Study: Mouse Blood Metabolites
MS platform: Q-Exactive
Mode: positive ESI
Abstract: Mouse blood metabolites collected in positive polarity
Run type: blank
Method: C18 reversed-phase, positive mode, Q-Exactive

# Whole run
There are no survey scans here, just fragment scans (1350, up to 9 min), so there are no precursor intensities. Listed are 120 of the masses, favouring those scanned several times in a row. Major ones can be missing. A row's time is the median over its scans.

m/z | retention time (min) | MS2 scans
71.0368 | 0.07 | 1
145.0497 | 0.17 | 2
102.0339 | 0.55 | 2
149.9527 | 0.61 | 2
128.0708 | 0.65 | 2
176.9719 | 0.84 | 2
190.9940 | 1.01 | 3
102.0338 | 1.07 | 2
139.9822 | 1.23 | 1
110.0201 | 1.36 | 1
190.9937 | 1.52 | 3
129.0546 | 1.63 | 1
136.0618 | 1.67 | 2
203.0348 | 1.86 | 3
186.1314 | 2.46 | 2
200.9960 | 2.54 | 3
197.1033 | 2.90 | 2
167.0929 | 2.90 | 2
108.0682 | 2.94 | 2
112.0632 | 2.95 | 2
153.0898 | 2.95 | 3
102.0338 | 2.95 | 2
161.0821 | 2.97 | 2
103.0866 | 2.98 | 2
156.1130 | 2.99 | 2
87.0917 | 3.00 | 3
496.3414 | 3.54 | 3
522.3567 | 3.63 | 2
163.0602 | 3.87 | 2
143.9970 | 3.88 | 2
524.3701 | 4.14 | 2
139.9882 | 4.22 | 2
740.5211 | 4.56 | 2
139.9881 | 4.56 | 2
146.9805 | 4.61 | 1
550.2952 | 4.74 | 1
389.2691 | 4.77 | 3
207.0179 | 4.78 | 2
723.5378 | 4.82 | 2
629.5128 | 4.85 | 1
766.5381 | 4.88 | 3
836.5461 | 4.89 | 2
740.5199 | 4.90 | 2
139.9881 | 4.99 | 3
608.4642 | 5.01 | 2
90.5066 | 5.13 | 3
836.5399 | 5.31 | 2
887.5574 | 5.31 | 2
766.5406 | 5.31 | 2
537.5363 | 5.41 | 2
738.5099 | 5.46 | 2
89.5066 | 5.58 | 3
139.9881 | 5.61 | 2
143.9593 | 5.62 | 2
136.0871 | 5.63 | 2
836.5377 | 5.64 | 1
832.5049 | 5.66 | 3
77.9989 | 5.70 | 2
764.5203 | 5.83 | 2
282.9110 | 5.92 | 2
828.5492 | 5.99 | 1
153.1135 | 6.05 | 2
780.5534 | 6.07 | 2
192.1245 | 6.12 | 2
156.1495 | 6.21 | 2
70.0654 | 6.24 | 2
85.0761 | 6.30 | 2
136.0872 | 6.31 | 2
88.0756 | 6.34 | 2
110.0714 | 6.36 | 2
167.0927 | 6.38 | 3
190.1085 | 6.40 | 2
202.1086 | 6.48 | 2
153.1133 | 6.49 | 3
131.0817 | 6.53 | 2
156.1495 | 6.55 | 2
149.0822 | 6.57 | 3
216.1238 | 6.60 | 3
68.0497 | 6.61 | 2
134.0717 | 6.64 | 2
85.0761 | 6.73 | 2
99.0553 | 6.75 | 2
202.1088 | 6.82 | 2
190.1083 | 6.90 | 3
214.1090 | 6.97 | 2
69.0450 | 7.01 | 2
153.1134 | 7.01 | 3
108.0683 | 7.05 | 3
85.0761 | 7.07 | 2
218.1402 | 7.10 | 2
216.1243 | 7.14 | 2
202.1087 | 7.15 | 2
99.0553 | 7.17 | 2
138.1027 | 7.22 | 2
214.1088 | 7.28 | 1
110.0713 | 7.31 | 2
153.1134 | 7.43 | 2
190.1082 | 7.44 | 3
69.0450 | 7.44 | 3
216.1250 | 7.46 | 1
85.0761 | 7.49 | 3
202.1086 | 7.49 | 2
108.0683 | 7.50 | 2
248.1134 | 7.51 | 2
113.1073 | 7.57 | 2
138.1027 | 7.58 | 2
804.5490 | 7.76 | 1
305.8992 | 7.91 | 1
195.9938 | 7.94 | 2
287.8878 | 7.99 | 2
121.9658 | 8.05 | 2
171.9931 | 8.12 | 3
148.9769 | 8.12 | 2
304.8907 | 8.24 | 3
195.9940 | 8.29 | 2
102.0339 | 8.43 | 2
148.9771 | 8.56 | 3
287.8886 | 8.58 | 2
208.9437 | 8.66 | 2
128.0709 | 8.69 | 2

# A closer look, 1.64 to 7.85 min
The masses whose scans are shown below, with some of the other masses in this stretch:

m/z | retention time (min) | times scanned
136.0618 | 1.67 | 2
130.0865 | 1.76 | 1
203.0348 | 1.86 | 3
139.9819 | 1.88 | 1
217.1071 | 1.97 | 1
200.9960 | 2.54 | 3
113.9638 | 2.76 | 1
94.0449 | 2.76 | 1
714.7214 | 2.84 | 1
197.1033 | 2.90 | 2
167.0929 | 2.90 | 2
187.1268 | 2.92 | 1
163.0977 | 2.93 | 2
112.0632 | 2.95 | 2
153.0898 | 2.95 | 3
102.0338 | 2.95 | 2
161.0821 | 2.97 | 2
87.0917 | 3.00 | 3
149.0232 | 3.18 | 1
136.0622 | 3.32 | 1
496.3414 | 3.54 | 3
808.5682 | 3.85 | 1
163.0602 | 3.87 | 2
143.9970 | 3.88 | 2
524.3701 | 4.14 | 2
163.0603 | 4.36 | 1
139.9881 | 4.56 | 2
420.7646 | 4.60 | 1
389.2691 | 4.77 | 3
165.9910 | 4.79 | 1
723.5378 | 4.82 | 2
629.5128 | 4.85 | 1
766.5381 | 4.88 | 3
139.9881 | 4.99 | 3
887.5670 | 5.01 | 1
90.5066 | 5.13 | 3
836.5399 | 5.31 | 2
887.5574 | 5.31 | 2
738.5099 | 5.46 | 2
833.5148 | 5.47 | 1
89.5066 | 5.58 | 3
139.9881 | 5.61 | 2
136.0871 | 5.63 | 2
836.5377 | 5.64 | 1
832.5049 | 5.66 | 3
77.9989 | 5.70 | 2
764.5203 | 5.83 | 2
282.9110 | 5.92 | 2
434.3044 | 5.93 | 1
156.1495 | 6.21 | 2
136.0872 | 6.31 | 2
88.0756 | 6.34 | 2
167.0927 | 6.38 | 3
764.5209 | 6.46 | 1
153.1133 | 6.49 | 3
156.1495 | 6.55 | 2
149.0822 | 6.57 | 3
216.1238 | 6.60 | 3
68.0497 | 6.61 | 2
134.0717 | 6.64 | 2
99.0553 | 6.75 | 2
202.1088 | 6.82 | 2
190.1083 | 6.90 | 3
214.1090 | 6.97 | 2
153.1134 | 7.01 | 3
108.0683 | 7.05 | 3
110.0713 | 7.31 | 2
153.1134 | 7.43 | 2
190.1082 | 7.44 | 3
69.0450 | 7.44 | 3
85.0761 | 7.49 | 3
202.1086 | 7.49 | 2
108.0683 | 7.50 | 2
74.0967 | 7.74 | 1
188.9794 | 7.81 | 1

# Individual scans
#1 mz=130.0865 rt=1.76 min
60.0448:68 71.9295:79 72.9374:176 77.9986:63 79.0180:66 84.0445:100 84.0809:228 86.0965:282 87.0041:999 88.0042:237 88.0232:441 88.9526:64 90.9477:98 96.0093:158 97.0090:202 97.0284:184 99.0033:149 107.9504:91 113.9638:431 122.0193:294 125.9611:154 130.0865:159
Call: Ion C6H12NO2+, likely [M+H]+ of C6H11NO2; structure open. Some main peaks are unassigned, so the spectrum may be mixed.

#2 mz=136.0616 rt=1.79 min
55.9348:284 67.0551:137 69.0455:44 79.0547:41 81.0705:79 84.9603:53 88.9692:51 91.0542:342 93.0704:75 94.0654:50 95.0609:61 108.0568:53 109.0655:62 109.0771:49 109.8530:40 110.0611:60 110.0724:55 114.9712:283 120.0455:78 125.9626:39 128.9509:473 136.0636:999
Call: Best ion formula, uncertain: C5H6N5+. This spectrum alone may not be enough to confirm it.

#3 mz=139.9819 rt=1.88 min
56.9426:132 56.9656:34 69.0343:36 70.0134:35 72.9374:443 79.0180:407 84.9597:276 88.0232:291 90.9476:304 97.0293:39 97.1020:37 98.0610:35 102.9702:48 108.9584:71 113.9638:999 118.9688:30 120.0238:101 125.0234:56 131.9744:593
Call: Reads as inorganic or metal-containing ion.

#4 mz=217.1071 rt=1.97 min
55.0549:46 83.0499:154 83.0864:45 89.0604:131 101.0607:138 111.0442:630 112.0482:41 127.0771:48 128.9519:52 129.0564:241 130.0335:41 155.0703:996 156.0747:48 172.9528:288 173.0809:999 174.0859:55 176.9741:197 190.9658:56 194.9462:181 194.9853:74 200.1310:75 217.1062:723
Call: Tentatively Lactone G (AA-DEG), O=C1CCCCC(=O)OCCOCCO1 (C10H16O5, [M+H]+).
Structure candidates for C10H16O5 [M+H]+, most likely first:
0.61 Lactone G (AA-DEG), O=C1CCCCC(=O)OCCOCCO1
0.39 not listed
Annotated peaks:
55.0549 C4H7+
83.0499 C5H7O+
83.0864 C6H11+
89.0604 C4H9O2+
101.0607 C5H9O2+
111.0442 C6H7O2+
155.0703 C8H11O3+ loss of C2H6O2
173.0809 C8H13O4+ loss of C2H4O
217.1062 C10H17O5+ (precursor)

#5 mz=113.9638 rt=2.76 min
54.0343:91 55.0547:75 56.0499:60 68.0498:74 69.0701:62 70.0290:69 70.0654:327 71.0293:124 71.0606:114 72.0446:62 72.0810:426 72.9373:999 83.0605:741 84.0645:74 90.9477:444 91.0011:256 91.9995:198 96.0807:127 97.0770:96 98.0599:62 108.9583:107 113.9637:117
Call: Reads as iron adduct ion (FeC2H4NO+).

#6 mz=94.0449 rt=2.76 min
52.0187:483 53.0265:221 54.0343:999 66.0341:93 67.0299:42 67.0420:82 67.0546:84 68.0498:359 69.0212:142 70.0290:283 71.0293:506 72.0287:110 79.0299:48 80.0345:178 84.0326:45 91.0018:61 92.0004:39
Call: Unknown.

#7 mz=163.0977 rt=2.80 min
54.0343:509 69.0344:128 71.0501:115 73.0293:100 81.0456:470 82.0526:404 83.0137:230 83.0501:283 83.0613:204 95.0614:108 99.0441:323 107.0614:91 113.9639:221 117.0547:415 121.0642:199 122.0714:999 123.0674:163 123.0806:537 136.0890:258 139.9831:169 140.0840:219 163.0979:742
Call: Composition C8H11N4+; not identified further. This scan alone may not settle the call.
Annotated peaks:
54.0343 C3H4N+
81.0456 C4H5N2+ loss of C4H6N2
83.0613 C4H7N2+ loss of C4H4N2
95.0614 C5H7N2+ loss of C3H4N2
107.0614 C6H7N2+ loss of C2H4N2
121.0642 C6H7N3+•
122.0714 C6H8N3+ loss of C2H3N
123.0674 C5H7N4+ loss of C3H4
163.0979 C8H11N4+ (precursor)

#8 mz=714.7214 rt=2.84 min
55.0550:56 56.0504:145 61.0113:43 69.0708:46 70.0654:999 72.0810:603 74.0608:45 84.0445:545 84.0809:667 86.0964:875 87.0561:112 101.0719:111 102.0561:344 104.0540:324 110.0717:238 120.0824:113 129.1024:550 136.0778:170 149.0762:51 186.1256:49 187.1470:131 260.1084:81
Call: Low-mass fragments fit 101.0719 C4H9N2O+, 87.0561 C3H7N2O+, 86.0964 C5H12N+, 84.0809 C5H10N+, 84.0445 C4H6NO+, 72.0810 C4H10N+, 70.0654 C4H8N+, 56.0504 C3H6N+, 55.0550 C4H7+. Commonly read as 86.0964 (leucine or isoleucine immonium), 84.0809 (lysine or pipecolate immonium), 84.0445 (glutamate or glutamine fragment), though other structures fit.

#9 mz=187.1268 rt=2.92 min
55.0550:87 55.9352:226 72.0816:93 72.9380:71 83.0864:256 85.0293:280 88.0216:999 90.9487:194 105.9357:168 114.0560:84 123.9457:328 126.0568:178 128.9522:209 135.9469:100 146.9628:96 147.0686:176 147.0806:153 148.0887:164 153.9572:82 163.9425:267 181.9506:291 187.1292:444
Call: Best ion formula, uncertain: C9H19N2S+. This spectrum alone may not be enough to confirm it. Some main peaks are unassigned, so the spectrum may be mixed.

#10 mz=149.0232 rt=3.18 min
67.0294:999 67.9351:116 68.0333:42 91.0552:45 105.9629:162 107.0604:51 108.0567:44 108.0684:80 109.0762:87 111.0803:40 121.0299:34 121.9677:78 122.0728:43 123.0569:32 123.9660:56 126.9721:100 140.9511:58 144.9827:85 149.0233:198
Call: Reads as inorganic or metal-containing ion. This scan alone may not settle the call.

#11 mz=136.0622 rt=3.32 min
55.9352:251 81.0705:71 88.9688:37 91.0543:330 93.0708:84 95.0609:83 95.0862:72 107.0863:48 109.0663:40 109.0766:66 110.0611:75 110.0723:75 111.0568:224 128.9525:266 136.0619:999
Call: Low-mass fragments fit 95.0609 C5H7N2+, 91.0543 C7H7+. Commonly read as 91.0543 (benzyl or tropylium), though other structures fit.

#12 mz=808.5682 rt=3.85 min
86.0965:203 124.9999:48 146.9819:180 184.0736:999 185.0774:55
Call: Best ion formula, uncertain: C42H83NO11P+. This spectrum alone may not be enough to confirm it.
Structure candidates for C42H82NO11P [M+H]+, most likely first:
0.18 CCCCCCCCCCCCCCCC(=O)OCC(COP(=O)([O-])OCC[N+](C)(C)C)OC(=O)CCCCCCCC1OOC(CCCCCCCC)O1
0.82 not listed
Annotated peaks:
86.0965 C5H12N+
124.9999 C2H6O4P+
184.0736 C5H15NO4P+

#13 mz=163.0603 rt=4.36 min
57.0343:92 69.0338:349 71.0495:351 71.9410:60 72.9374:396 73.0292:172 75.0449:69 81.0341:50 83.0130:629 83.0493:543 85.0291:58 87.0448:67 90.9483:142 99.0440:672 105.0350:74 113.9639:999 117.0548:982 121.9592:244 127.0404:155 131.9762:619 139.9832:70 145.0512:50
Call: Composition C6H11O5+; not identified further.
Annotated peaks:
57.0343 C3H5O+
69.0338 C4H5O+ loss of C2H6O4
71.0495 C4H7O+ loss of C2H4O4
73.0292 C3H5O2+ loss of C3H6O3
75.0449 C3H7O2+ loss of C3H4O3
81.0341 C5H5O+
83.0130 C4H3O2+
83.0493 C5H7O+ loss of CH4O4
85.0291 C4H5O2+ loss of C2H6O3
87.0448 C4H7O2+ loss of C2H4O3
99.0440 C5H7O2+ loss of CH2O2 + H2O
117.0548 C5H9O3+ loss of CH2O2

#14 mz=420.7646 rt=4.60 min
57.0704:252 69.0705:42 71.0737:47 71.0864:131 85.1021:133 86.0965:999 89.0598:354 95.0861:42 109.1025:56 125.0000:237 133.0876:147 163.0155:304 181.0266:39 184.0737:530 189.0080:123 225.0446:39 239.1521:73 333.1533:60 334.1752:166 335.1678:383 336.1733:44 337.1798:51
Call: Low-mass fragments fit 89.0598 C4H9O2+, 86.0965 C5H12N+, 85.1021 C6H13+, 71.0864 C5H11+, 57.0704 C4H9+. Commonly read as 89.0598 (polyethylene glycol unit), though other structures fit.

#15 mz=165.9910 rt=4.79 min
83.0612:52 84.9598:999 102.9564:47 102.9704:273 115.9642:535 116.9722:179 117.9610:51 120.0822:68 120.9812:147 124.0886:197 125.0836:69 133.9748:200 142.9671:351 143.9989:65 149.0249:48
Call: Reads as inorganic or metal-containing ion.

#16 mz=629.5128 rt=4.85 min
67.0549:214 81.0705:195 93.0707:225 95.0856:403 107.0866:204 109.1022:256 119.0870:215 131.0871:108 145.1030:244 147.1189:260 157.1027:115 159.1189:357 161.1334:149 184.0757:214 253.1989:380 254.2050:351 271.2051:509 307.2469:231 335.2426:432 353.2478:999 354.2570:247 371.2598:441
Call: Low-mass fragments fit 161.1334 C12H17+, 109.1022 C8H13+, 107.0866 C8H11+, 95.0856 C7H11+, 93.0707 C7H9+, 81.0705 C6H9+, 67.0549 C5H7+.

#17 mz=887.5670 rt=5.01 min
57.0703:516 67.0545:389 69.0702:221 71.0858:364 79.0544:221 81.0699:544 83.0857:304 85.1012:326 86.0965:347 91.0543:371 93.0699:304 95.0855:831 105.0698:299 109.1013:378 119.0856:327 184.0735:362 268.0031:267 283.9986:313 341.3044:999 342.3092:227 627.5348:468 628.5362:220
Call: Low-mass fragments fit 119.0856 C9H11+, 109.1013 C8H13+, 105.0698 C8H9+, 95.0855 C7H11+, 93.0699 C7H9+, 91.0543 C7H7+, 86.0965 C5H12N+, 85.1012 C6H13+, 83.0857 C6H11+, 81.0699 C6H9+, 79.0544 C6H7+, 71.0858 C5H11+, 69.0702 C5H9+, 67.0545 C5H7+, 57.0703 C4H9+. Commonly read as 91.0543 (benzyl or tropylium), though other structures fit.

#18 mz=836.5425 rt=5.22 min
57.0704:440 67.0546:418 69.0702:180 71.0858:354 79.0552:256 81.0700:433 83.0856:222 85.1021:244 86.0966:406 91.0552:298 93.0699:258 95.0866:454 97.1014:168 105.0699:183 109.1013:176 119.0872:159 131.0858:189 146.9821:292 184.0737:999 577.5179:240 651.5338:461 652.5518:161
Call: Best ion formula, uncertain: C46H79NO10P+. Likely class: Glycerophospholipids.
Annotated peaks:
57.0704 C4H9+
67.0546 C5H7+
69.0702 C5H9+
71.0858 C5H11+
79.0552 C6H7+
81.0700 C6H9+
83.0856 C6H11+
85.1021 C6H13+
86.0966 C5H12N+
91.0552 C7H7+
93.0699 C7H9+
95.0866 C7H11+
97.1014 C7H13+
105.0699 C8H9+
109.1013 C8H13+
131.0858 C10H11+
184.0737 C5H15NO4P+
577.5179 C37H69O4+
652.5518 C39H74NO6+

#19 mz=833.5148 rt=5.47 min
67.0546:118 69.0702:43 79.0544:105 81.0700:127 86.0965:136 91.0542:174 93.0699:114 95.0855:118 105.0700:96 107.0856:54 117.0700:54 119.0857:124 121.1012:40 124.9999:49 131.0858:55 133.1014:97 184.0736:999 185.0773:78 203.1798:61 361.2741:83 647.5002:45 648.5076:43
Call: Low-mass fragments fit 133.1014 C10H13+, 131.0858 C10H11+, 119.0857 C9H11+, 117.0700 C9H9+, 107.0856 C8H11+, 105.0700 C8H9+, 95.0855 C7H11+, 93.0699 C7H9+, 91.0542 C7H7+, 86.0965 C5H12N+, 81.0700 C6H9+, 79.0544 C6H7+, 67.0546 C5H7+. Commonly read as 91.0542 (benzyl or tropylium), though other structures fit.

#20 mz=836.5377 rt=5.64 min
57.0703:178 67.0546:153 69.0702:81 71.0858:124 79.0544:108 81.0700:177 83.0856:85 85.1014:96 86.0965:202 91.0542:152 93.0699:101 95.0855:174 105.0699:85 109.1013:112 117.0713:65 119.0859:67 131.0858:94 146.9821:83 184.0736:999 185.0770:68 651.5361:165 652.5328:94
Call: Best ion formula, uncertain: C46H79NO10P+. Likely class: Glycerophospholipids.
Annotated peaks:
57.0703 C4H9+
67.0546 C5H7+
69.0702 C5H9+
71.0858 C5H11+
79.0544 C6H7+
81.0700 C6H9+
83.0856 C6H11+
85.1014 C6H13+
86.0965 C5H12N+
91.0542 C7H7+
93.0699 C7H9+
95.0855 C7H11+
105.0699 C8H9+
109.1013 C8H13+
119.0859 C9H11+
131.0858 C10H11+
184.0736 C5H15NO4P+

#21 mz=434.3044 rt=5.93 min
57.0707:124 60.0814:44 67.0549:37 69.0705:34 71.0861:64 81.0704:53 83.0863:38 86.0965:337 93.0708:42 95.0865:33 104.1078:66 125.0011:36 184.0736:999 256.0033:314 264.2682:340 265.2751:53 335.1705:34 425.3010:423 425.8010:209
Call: Low-mass fragments fit 104.1078 C5H14NO+, 86.0965 C5H12N+, 81.0704 C6H9+, 71.0861 C5H11+, 57.0707 C4H9+.

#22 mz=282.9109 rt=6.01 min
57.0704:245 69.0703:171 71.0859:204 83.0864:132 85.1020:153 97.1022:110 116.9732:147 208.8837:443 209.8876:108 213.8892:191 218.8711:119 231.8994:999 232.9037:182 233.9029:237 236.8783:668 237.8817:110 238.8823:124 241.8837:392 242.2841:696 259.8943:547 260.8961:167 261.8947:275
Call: Reads as inorganic or metal-containing ion.

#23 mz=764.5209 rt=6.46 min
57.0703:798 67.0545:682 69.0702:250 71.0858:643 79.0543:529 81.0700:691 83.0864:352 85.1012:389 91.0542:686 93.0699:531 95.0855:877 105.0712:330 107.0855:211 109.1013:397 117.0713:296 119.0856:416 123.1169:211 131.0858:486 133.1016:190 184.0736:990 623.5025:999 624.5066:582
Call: Composition C43H75NO8P+; not identified further. Likely class: Glycerophospholipids.
Annotated peaks:
57.0703 C4H9+
67.0545 C5H7+
69.0702 C5H9+
71.0858 C5H11+
79.0543 C6H7+
81.0700 C6H9+
83.0864 C6H11+
85.1012 C6H13+
91.0542 C7H7+
93.0699 C7H9+
95.0855 C7H11+
107.0855 C8H11+
109.1013 C8H13+
119.0856 C9H11+
123.1169 C9H15+
131.0858 C10H11+
133.1016 C10H13+
184.0736 C5H15NO4P+

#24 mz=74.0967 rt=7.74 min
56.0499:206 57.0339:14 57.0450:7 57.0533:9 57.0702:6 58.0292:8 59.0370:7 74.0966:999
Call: Best ion formula, uncertain: C4H12N+.

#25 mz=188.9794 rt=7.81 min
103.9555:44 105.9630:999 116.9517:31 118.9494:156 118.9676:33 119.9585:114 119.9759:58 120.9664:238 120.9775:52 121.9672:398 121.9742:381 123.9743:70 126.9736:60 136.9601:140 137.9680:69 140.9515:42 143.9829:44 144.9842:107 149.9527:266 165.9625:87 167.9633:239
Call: Reads as inorganic or metal-containing ion.

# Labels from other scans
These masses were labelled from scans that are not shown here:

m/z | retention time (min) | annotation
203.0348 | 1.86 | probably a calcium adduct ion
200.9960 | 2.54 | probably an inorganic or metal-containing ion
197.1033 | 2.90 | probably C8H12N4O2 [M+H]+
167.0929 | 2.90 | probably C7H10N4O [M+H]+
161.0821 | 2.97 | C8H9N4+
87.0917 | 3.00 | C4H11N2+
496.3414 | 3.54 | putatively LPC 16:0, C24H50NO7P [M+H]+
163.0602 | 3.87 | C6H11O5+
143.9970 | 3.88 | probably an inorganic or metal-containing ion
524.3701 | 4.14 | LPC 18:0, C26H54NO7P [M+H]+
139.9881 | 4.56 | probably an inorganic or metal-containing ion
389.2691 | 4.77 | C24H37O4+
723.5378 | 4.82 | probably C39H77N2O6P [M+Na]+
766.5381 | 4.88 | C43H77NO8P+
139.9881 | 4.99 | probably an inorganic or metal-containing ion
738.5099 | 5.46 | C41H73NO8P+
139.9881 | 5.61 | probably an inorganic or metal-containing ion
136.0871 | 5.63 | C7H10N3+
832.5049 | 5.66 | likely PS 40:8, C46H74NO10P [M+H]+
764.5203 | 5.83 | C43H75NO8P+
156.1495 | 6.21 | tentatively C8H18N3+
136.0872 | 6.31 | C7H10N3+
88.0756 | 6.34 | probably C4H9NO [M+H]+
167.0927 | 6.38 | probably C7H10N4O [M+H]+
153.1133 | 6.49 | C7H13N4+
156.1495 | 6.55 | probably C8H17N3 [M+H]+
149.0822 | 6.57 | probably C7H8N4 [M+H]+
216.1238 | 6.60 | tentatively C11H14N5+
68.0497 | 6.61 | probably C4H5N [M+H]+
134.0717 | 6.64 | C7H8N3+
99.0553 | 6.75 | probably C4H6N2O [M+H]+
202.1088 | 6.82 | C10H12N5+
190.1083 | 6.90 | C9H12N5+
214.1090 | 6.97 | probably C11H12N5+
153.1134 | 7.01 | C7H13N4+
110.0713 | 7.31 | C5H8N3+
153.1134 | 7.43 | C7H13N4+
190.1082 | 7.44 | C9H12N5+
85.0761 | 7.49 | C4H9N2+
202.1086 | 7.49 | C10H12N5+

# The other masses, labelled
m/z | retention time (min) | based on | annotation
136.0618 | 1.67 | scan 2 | tentatively C5H6N5+
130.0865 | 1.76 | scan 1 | probably C6H11NO2 [M+H]+ (the spectrum may be mixed)
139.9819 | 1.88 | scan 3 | probably an inorganic or metal-containing ion
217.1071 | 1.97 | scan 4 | tentatively Lactone G (AA-DEG), C10H16O5 [M+H]+, usually a lab contaminant
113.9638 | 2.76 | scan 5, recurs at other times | probably an iron adduct ion (perhaps background, or a peak's tail)
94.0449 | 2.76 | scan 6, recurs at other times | no label (perhaps background, or a peak's tail)
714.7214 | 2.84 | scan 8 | no label
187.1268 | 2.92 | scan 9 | tentatively C9H19N2S+ (the spectrum may be mixed)
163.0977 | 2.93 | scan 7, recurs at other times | probably C8H11N4+ (perhaps background, or a peak's tail)
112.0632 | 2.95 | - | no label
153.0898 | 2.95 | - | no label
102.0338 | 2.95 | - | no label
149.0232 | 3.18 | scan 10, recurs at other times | probably an inorganic or metal-containing ion (perhaps background, or a peak's tail)
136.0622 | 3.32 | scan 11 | no label
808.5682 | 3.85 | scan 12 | tentatively C42H83NO11P+
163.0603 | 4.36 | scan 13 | C6H11O5+
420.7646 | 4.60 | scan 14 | no label
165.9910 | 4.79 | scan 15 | probably an inorganic or metal-containing ion
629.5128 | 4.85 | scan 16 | no label
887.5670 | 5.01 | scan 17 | no label
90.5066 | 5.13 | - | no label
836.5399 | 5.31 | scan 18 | tentatively C46H79NO10P+
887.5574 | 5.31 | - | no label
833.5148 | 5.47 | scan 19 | no label
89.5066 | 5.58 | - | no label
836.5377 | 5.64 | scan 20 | tentatively C46H79NO10P+
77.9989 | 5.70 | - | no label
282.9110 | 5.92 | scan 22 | probably an inorganic or metal-containing ion
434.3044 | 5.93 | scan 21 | no label
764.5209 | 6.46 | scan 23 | C43H75NO8P+
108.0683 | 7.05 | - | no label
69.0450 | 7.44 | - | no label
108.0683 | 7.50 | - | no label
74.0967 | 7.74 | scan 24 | tentatively C4H12N+
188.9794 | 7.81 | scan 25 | probably an inorganic or metal-containing ion